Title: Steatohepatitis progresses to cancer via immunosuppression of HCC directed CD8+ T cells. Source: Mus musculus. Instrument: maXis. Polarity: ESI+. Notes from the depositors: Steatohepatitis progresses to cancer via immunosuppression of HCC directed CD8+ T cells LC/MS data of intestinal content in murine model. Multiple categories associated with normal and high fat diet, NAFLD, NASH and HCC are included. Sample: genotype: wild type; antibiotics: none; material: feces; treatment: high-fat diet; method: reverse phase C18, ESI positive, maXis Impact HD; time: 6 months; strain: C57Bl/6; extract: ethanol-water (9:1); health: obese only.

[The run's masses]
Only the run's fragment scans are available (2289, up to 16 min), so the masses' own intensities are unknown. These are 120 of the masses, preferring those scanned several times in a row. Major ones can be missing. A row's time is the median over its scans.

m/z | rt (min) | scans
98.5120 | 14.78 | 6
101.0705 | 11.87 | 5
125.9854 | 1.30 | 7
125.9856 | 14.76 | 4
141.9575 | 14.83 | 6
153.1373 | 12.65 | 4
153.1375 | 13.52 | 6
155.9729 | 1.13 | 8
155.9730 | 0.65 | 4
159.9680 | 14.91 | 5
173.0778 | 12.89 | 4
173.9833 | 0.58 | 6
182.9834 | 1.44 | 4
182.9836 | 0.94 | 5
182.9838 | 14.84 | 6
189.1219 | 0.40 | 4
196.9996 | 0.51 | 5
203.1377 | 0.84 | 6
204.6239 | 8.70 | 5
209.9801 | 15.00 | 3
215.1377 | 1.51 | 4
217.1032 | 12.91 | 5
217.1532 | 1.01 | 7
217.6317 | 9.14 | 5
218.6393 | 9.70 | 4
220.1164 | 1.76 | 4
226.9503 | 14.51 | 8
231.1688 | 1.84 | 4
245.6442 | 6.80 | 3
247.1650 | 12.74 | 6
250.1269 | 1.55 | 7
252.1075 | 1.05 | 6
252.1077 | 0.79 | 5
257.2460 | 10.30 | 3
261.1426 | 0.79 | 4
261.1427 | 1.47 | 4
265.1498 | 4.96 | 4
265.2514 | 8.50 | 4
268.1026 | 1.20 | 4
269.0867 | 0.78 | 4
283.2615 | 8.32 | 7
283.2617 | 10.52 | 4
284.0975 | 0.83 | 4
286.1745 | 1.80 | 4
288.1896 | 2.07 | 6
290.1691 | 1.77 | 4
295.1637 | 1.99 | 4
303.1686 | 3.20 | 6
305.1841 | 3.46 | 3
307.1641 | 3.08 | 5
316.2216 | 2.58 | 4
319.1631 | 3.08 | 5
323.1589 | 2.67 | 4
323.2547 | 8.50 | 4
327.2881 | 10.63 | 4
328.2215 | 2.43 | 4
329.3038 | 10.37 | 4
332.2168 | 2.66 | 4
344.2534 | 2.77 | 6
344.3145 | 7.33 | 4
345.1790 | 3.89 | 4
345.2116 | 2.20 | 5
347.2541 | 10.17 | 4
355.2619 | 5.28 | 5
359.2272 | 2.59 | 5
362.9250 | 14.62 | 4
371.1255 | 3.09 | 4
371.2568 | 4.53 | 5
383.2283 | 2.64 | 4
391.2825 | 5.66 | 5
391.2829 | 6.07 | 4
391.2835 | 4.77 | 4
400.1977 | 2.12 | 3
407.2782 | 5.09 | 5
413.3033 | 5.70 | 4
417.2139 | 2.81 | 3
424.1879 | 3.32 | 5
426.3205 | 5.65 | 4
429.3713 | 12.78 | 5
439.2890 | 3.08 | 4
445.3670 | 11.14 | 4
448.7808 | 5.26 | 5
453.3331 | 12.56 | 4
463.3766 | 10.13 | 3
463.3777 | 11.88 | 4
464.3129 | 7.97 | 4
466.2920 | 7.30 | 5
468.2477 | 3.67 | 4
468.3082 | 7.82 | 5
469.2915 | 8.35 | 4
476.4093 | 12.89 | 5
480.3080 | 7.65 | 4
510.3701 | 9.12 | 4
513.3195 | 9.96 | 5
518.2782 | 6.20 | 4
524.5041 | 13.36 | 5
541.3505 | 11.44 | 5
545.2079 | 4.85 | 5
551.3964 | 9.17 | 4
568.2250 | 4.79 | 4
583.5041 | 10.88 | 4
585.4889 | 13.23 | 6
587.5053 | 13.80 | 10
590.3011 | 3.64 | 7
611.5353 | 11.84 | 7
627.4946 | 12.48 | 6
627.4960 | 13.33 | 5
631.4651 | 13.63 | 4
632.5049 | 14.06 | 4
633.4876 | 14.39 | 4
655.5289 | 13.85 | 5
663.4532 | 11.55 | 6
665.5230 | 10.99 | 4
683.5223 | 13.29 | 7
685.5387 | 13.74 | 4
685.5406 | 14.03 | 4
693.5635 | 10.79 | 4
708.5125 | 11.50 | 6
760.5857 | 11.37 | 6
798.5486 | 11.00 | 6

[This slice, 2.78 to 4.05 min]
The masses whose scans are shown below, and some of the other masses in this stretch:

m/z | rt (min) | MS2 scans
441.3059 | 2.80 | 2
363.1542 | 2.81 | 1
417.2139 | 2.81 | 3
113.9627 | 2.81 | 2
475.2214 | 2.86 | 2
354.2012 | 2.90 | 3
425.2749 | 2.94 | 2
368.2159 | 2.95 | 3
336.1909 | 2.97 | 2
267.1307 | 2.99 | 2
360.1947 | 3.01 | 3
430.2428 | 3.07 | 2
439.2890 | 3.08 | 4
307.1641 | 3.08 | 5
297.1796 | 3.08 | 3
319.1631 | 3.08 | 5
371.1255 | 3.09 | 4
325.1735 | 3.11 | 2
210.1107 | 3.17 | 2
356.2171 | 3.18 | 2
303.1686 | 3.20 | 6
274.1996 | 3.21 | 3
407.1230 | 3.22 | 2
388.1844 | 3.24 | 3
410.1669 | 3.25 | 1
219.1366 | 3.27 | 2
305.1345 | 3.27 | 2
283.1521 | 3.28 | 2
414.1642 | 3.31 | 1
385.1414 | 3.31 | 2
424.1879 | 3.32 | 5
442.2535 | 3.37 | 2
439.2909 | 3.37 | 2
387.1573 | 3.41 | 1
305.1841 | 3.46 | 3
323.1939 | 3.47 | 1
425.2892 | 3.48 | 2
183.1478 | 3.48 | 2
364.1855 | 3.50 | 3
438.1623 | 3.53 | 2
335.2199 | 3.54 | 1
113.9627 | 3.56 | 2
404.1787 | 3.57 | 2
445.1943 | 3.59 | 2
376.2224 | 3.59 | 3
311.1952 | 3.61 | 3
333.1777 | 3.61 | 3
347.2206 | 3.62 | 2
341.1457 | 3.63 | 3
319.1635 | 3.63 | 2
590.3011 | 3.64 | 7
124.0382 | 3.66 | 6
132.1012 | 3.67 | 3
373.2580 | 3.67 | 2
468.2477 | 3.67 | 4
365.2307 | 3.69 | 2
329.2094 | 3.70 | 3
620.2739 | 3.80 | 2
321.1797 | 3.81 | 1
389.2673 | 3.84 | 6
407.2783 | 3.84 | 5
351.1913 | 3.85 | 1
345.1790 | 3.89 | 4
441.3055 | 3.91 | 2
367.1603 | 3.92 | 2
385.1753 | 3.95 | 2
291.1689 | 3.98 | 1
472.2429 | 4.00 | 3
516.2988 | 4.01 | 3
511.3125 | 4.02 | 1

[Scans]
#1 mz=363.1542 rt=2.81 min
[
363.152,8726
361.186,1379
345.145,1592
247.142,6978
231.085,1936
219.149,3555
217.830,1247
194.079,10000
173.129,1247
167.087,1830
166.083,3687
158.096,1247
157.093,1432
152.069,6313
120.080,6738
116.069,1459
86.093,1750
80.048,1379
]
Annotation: Losses from the precursor: H2O to 345.145. Low-mass fragments fit 158.096 C11H12N+, 116.069 C5H10NO2+.

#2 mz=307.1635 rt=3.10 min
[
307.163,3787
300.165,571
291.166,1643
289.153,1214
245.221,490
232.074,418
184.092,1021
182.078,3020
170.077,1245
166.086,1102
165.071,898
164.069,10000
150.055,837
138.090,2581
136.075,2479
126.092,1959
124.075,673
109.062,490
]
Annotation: The ion is C16H23N2O4+.
Annotated peaks: 124.075 C7H10NO+ | 126.092 C7H12NO+ | 136.075 C8H10NO+ | 138.090 C8H12NO+ | 150.055 C8H8NO2+ | 164.069 C9H10NO2+ | 166.086 C9H12NO2+ | 289.153 C16H21N2O3+ | 307.163 precursor

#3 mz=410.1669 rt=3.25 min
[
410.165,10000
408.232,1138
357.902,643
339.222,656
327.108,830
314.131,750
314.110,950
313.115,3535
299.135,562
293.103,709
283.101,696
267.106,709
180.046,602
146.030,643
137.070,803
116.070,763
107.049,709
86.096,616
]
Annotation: Likely formula C20H25N3O5 ([M+Na]+, ion C20H25N3NaO5+). Class: Carboxylic acids and derivatives. This ion alone may not settle the call.
Annotated peaks: 86.096 C5H12N+ | 107.049 C7H7O+ | 116.070 C5H10NO2+ | 137.070 C7H9N2O+ | 283.101 C14H16N2NaO3+ | 410.165 precursor

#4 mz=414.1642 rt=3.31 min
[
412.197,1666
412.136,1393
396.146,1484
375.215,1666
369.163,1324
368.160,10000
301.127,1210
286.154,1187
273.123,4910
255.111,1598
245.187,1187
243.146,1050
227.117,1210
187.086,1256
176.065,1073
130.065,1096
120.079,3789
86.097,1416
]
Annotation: Losses from the precursor: CH2O2 to 368.160. Formula candidates: C21H24N3O6+, score 0.67. If right, neutral C21H23N3O6, [M+H]+. Assuming C21H24N3O6+: assigned ions: 368.160 C20H22N3O4+, 286.154 C16H20N3O2+, 273.123 C15H17N2O3+, 255.111 C15H15N2O2+, 227.117 C14H15N2O+, 187.086 C11H11N2O+, 176.065 C5H10N3O4+, 130.065 C9H8N+, 120.079 C8H10N+, 86.097 C5H12N+.

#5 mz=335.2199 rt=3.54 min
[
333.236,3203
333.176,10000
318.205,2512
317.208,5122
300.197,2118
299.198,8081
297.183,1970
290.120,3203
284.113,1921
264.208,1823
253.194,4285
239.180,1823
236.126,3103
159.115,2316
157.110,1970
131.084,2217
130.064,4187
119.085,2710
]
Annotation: The ion is C20H31O4+. Much of the strong signal is not assigned to this ion.

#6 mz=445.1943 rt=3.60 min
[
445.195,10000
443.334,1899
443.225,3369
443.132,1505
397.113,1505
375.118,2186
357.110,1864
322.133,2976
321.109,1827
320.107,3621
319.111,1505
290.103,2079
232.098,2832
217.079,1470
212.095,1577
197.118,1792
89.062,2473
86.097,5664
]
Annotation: Low-mass fragments fit 86.097 C5H12N+. Often a marker: 86.097 (leucine or isoleucine immonium); isomers are possible.

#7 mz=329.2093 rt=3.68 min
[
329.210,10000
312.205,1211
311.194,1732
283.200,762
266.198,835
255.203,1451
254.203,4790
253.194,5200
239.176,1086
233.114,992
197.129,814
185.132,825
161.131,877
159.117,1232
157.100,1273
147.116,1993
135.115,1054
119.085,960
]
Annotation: The ion is C21H29O3+. Class: Steroids and steroid derivatives.
Annotated peaks: 119.085 C9H11+ | 135.115 C10H15+ | 147.116 C11H15+ | 157.100 C12H13+ | 159.117 C12H15+ | 161.131 C12H17+ | 185.132 C14H17+ | 233.114 C14H17O3+ | 253.194 C19H25+ | 329.210 precursor

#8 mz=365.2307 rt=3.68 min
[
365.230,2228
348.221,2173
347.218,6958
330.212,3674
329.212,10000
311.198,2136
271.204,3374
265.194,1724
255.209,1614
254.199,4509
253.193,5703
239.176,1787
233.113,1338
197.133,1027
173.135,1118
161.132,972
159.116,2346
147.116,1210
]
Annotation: The ion is C21H33O5+. Class: Steroids and steroid derivatives.
Annotated peaks: 147.116 C11H15+ | 159.116 C12H15+ | 161.132 C12H17+ | 197.133 C15H17+ | 253.193 C19H25+ | 255.209 C19H27+ | 265.194 C20H25+ | 271.204 C19H27O+ | 311.198 C21H27O2+ | 329.212 C21H29O3+ | 347.218 C21H31O4+ | 365.230 precursor

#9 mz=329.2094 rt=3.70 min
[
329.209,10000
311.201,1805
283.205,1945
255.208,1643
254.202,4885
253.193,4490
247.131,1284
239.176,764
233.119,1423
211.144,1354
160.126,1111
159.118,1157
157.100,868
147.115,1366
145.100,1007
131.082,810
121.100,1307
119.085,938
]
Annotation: The ion is C21H29O3+.
Annotated peaks: 119.085 C9H11+ | 121.100 C9H13+ | 145.100 C11H13+ | 147.115 C11H15+ | 157.100 C12H13+ | 239.176 C18H23+ | 247.131 C15H19O3+ | 253.193 C19H25+ | 283.205 C20H27O+ | 311.201 C21H27O2+ | 329.209 precursor

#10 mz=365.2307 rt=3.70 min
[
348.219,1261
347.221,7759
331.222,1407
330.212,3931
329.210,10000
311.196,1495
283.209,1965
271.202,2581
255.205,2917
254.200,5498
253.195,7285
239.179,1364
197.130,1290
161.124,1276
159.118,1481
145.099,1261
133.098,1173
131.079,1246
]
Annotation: The ion is C21H33O5+.
Annotated peaks: 145.099 C11H13+ | 197.130 C15H17+ | 239.179 C18H23+ | 253.195 C19H25+ | 271.202 C19H27O+ | 311.196 C21H27O2+ | 329.210 C21H29O3+ | 347.221 C21H31O4+

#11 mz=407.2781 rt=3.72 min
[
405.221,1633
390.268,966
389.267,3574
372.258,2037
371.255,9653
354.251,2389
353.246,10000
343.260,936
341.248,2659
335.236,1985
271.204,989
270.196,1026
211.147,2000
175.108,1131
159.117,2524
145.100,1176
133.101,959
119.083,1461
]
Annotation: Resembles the [M+H]+ spectrum of 3alpha,6beta,7beta,12alpha-Tetrahydroxy-5beta-cholan-24-oic Acid (CC(CCC(=O)O)C1CCC2C3C(O)C(O)C4CC(O)CCC4(C)C3CC(O)C12C, m/z 425.2898); the precursor differs by -H2O. (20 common, 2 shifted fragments) That gives C24H39O5+. The link is tentative.
Annotated peaks: 133.101 C10H13+ | 145.100 C11H13+ | 159.117 C12H15+ | 211.147 C16H19+ | 335.236 C24H31O+ | 341.248 C23H33O2+ | 343.260 C23H35O2+ | 353.246 C24H33O2+ | 371.255 C24H35O3+ | 389.267 C24H37O4+

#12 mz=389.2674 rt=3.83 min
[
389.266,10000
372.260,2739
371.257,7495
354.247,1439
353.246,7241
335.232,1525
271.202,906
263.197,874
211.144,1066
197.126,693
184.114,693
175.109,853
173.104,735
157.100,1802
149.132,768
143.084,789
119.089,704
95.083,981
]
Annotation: The ion is C24H37O4+. Class: Steroids and steroid derivatives.
Annotated peaks: 143.084 C11H11+ | 149.132 C11H17+ | 157.100 C12H13+ | 175.109 C12H15O+ | 263.197 C17H27O2+ | 353.246 C24H33O2+ | 371.257 C24H35O3+ | 389.266 precursor
Chance of each structure: 3,12-Diketocholanic acid, CC(CCC(=O)O)C1CCC2C3CCC4CC(=O)CCC4(C)C3CC(=O)C12C as [M+H]+ (0.11) | 3beta,7alpha,12alpha-Trihydroxychol-5-en-24-oic Acid, CC(CCC(=O)O)C1CCC2C3C(O)C=C4CC(O)CCC4(C)C3CC(O)C12C as [M+H-H2O]+ (0.03) | none of these (0.86)

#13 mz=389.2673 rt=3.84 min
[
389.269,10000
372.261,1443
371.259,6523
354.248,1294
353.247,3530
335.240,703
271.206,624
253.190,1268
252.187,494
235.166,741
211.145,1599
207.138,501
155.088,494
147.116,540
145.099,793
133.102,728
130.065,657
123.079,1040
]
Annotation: The ion is C24H37O4+. Class: Steroids and steroid derivatives.
Annotated peaks: 123.079 C8H11O+ | 133.102 C10H13+ | 145.099 C11H13+ | 147.116 C11H15+ | 207.138 C13H19O2+ | 211.145 C16H19+ | 235.166 C15H23O2+ | 271.206 C19H27O+ | 353.247 C24H33O2+ | 371.259 C24H35O3+ | 389.269 precursor

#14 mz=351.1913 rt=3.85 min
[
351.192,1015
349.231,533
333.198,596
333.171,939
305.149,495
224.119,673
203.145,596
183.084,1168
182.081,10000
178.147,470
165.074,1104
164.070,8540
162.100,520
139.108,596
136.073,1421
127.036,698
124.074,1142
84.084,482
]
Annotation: Likely formula C18H26N2O5 ([M+H]+, ion C18H27N2O5+). A better scan would help confirm this.
Annotated peaks: 124.074 C7H10NO+ | 164.070 C9H10NO2+ | 182.081 C9H12NO3+ | 305.149 C16H21N2O4+ | 351.192 precursor

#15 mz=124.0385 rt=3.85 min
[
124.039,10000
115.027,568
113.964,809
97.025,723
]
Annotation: The ion is C6H6NO2+. A better scan would help confirm this.

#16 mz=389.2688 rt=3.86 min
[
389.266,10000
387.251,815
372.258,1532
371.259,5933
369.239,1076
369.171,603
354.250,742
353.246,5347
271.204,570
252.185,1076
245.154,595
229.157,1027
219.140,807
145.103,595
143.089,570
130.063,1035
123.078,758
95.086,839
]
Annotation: The ion is C24H37O4+. Class: Steroids and steroid derivatives.
Annotated peaks: 95.086 C7H11+ | 229.157 C16H21O+ | 245.154 C16H21O2+ | 271.204 C19H27O+ | 353.246 C24H33O2+ | 371.259 C24H35O3+ | 389.266 precursor

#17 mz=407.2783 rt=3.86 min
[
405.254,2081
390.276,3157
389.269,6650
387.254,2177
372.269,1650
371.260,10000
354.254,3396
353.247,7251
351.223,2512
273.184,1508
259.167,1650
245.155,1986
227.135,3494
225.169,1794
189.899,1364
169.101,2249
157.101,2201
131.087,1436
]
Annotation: Best ion formula, uncertain: C24H39O5+.

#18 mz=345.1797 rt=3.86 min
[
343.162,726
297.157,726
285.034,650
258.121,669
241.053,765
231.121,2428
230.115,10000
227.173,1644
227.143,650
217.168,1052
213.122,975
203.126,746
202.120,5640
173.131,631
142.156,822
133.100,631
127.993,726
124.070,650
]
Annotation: Likely formula C19H24N2O4 ([M+H]+, ion C19H25N2O4+).
Annotated peaks: 133.100 C10H13+ | 173.131 C13H17+ | 202.120 C13H16NO+ | 213.122 C10H17N2O3+ | 217.168 C14H21N2+ | 227.143 C16H19O+ | 230.115 C14H16NO2+ | 297.157 C18H21N2O2+

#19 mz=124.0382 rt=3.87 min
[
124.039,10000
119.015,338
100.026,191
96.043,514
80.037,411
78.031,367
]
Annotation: [M+H]+ of C6H5NO2; best candidate, uncertain: Picolinic acid, O=C(O)c1ccccn1.

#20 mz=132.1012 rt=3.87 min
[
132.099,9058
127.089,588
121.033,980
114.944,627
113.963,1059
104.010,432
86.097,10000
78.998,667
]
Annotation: Losses from the precursor: CH2O2 to 86.097. Low-mass fragments fit 86.097 C5H12N+. Often a marker: 86.097 (leucine or isoleucine immonium); isomers are possible. Formula candidates: C6H14NO2+, score 0.45.

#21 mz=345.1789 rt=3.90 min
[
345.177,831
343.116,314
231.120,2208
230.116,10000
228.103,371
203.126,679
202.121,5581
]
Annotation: Likely formula C19H24N2O4 ([M+H]+, ion C19H25N2O4+).
Annotated peaks: 202.121 C13H16NO+ | 230.116 C14H16NO2+ | 345.177 precursor
Chance of each structure for C19H24N2O4 [M+H]+: CC(C)C(NC(=O)C=Cc1ccccc1)C(=O)N1CCCC1C(=O)O (0.16) | O=C(O)C1CCCN1C(=O)C1CCCN1C(=O)CCc1ccccc1 (in silico) (0.07) | none of these (0.77)

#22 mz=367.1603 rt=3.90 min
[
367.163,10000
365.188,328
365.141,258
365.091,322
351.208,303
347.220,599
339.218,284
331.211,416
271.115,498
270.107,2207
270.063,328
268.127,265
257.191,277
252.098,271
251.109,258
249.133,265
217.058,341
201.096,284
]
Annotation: Elutes with scan 18, and together they fit one molecule, C19H24N2O4, as [M+H]+ there and [M+Na]+ here. That would make the ion C19H24N2NaO4+.
Annotated peaks: 270.107 C14H17NNaO3+ | 367.163 precursor

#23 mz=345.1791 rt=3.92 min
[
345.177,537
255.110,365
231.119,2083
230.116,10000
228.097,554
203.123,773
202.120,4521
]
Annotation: Likely formula C19H24N2O4 ([M+H]+, ion C19H25N2O4+).
Annotated peaks: 202.120 C13H16NO+ | 230.116 C14H16NO2+ | 345.177 precursor
Chance of each structure for C19H24N2O4 [M+H]+: CC(C)C(NC(=O)C=Cc1ccccc1)C(=O)N1CCCC1C(=O)O (0.16) | O=C(O)C1CCCN1C(=O)C1CCCN1C(=O)CCc1ccccc1 (in silico) (0.07) | none of these (0.77)

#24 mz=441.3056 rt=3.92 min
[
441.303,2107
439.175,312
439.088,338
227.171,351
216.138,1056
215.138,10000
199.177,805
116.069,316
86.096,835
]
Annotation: Likely formula C22H40N4O5 ([M+H]+, ion C22H41N4O5+). Class: Polypeptides.
Annotated peaks: 86.096 C5H12N+ | 215.138 C10H19N2O3+ | 441.303 precursor
Chance of each structure for C22H40N4O5 [M+H]+: CC(C)CC(N)C(=O)NC(CC(C)C)C(=O)N1CCCC1C(=O)NC(C(=O)O)C(C)C (in silico) (0.05) | CCC(C)C(NC(=O)C(N)CC(C)C)C(=O)N1CCCC1C(=O)NC(C(=O)O)C(C)C (in silico) (0.03) | CCC(C)C(N)C(=O)NC(CC(C)C)C(=O)N1CCCC1C(=O)NC(C(=O)O)C(C)C (in silico) (0.03) | none of these (0.89)

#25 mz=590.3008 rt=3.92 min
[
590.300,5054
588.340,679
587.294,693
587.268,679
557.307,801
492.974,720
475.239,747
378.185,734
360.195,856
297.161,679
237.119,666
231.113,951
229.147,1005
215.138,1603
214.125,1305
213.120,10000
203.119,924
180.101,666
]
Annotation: Best ion formula, uncertain: C29H44N5O6S+. A better scan would help confirm this.
Annotated peaks: 180.101 C10H14NO2+ | 215.138 C10H19N2O3+ | 229.147 C10H21N4S+ | 590.300 precursor

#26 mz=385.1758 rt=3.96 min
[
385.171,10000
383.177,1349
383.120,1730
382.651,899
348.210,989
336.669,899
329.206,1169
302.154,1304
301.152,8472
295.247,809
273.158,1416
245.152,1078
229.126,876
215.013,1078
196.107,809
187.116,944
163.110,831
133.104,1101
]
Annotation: Best ion formula, uncertain: C19H26N2NaO5+. This ion alone may not settle the call.
Annotated peaks: 196.107 C12H15NNa+ | 385.171 precursor

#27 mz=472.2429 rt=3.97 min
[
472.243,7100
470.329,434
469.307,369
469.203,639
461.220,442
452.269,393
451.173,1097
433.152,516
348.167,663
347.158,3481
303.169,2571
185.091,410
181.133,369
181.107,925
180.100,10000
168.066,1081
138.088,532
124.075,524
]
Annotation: Formula candidates: C23H39NO7P+, score 0.27.

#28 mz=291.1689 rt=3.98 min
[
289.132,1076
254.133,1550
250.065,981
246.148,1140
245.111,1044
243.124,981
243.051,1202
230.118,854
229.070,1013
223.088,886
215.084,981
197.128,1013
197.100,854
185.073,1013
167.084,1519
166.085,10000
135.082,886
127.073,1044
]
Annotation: Losses from the precursor: CH3NO to 246.148. Formula candidates: C16H23N2O3+, score 0.18.

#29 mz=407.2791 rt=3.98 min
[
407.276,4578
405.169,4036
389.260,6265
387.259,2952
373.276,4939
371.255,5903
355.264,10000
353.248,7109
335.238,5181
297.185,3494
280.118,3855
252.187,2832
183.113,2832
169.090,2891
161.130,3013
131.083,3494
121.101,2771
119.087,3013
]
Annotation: Best ion formula, uncertain: C24H39O5+. Much of the strong signal is not assigned to this ion.

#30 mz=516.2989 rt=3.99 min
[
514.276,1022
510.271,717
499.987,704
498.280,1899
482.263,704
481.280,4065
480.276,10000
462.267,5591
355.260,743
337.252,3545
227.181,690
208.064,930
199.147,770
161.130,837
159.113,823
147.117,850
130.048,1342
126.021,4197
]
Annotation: [M+H]+ of C26H45NO7S; best candidate, uncertain: taurohyocholic acid, CC(CCC(=O)NCCS(=O)(=O)O)C1CCC2C3C(O)C(O)C4CC(O)CCC4(C)C3CCC12C.
Annotated peaks: 126.021 C2H8NO3S+ | 130.048 C5H8NO3+ | 147.117 C11H15+ | 199.147 C15H19+ | 208.064 C7H14NO4S+ | 227.181 C14H27S+ | 355.260 C24H35O2+ | 462.267 C26H40NO4S+ | 480.276 C26H42NO5S+
Chance of each structure for C26H45NO7S [M+H]+: taurohyocholic acid, CC(CCC(=O)NCCS(=O)(=O)O)C1CCC2C3C(O)C(O)C4CC(O)CCC4(C)C3CCC12C (0.53) | CC(CCC(=O)NCCS(=O)(=O)O)C1CCC2C3CC(O)C4CC(O)CCC4(C)C3CC(O)C12C (0.07) | CC(CCC(=O)NCCS(=O)(=O)O)C1CCC2C3(O)CCC4CC(O)CCC4(C)C3CC(O)C12C (0.05) | none of these (0.35)

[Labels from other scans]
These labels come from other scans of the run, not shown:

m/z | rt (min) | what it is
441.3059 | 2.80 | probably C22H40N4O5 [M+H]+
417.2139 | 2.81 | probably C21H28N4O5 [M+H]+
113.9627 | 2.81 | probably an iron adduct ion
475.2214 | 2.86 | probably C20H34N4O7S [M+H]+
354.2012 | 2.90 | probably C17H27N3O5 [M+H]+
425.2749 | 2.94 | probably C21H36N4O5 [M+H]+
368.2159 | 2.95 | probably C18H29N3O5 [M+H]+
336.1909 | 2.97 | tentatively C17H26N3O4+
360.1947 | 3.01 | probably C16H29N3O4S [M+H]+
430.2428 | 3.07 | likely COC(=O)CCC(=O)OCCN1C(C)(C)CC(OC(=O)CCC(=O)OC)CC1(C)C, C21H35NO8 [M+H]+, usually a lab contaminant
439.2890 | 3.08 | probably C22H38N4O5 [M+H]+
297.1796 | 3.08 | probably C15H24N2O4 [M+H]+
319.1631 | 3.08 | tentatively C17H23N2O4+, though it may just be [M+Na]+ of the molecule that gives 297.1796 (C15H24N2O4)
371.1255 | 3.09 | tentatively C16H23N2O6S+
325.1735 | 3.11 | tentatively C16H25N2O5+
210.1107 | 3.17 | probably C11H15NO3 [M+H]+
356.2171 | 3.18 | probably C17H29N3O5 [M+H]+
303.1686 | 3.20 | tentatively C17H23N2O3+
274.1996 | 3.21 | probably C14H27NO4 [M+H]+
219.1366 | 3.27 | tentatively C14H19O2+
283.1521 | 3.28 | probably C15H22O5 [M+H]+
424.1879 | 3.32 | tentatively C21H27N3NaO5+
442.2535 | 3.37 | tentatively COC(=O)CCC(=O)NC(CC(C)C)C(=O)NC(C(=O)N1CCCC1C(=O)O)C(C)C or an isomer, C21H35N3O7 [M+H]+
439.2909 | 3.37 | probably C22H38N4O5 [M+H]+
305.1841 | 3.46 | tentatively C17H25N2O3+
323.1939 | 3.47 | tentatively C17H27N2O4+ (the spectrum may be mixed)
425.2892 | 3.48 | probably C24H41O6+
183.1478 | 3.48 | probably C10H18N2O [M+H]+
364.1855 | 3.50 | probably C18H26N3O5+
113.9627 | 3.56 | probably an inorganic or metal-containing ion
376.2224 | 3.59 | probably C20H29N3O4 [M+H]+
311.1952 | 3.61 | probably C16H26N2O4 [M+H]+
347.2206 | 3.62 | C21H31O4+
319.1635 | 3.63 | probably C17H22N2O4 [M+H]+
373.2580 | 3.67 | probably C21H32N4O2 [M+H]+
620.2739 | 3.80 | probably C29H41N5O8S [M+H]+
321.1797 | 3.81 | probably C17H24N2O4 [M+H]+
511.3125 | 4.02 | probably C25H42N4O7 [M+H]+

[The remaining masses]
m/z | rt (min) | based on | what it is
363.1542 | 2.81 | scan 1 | unassigned
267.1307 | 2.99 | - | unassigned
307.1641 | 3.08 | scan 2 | C16H23N2O4+
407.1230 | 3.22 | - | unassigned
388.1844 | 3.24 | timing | probably [M+H]+ of the molecule that gives 410.1669 (C20H25N3O5)
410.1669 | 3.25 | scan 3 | probably C20H25N3O5 [M+Na]+
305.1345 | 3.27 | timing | probably [M+Na]+ of the molecule that gives 283.1521 (C15H22O5)
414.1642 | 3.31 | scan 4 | unassigned
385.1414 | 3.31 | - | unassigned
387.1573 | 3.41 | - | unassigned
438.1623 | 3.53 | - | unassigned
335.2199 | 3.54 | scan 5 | probably C20H31O4+ (the spectrum may be mixed)
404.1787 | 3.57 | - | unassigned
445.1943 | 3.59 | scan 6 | unassigned
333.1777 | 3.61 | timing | probably [M+Na]+ of the molecule that gives 311.1952 (C16H26N2O4)
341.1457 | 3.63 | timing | probably [M+Na]+ of the molecule that gives 319.1635 (C17H22N2O4)
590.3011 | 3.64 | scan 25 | tentatively C29H44N5O6S+
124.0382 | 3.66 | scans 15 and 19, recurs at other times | tentatively Picolinic acid, C6H5NO2 [M+H]+ (perhaps background, or a peak's tail)
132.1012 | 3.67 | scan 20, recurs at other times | unassigned (perhaps background, or a peak's tail)
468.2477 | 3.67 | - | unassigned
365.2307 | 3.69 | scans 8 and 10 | C21H33O5+
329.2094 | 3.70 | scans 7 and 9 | C21H29O3+
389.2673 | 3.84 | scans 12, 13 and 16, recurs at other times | C24H37O4+ (perhaps background, or a peak's tail)
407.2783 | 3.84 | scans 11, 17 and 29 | C24H39O5+
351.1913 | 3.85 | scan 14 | probably C18H26N2O5 [M+H]+
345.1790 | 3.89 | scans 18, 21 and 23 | probably C19H24N2O4 [M+H]+
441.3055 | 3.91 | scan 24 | probably C22H40N4O5 [M+H]+
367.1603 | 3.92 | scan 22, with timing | probably [M+Na]+ of the molecule that gives 345.1790 (C19H24N2O4)
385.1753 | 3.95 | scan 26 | tentatively C19H26N2NaO5+
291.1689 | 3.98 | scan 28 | unassigned
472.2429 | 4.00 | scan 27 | unassigned
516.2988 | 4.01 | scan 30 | tentatively taurohyocholic acid, C26H45NO7S [M+H]+

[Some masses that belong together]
- At 3.25 min, 2 masses probably come from one molecule, C20H25N3O5: 410.1669 [M+Na]+ and 388.1844 [M+H]+.
- At 3.28 min, 2 masses probably come from one molecule, C15H22O5: 283.1521 [M+H]+ and 305.1345 [M+Na]+.
- At 3.61 min, 2 masses probably come from one molecule, C16H26N2O4: 311.1952 [M+H]+ and 333.1777 [M+Na]+.
- At 3.63 min, 2 masses probably come from one molecule, C17H22N2O4: 319.1635 [M+H]+ and 341.1457 [M+Na]+.
- At 3.89 min, 2 masses probably come from one molecule, C19H24N2O4: 345.1790 [M+H]+ and 367.1603 [M+Na]+.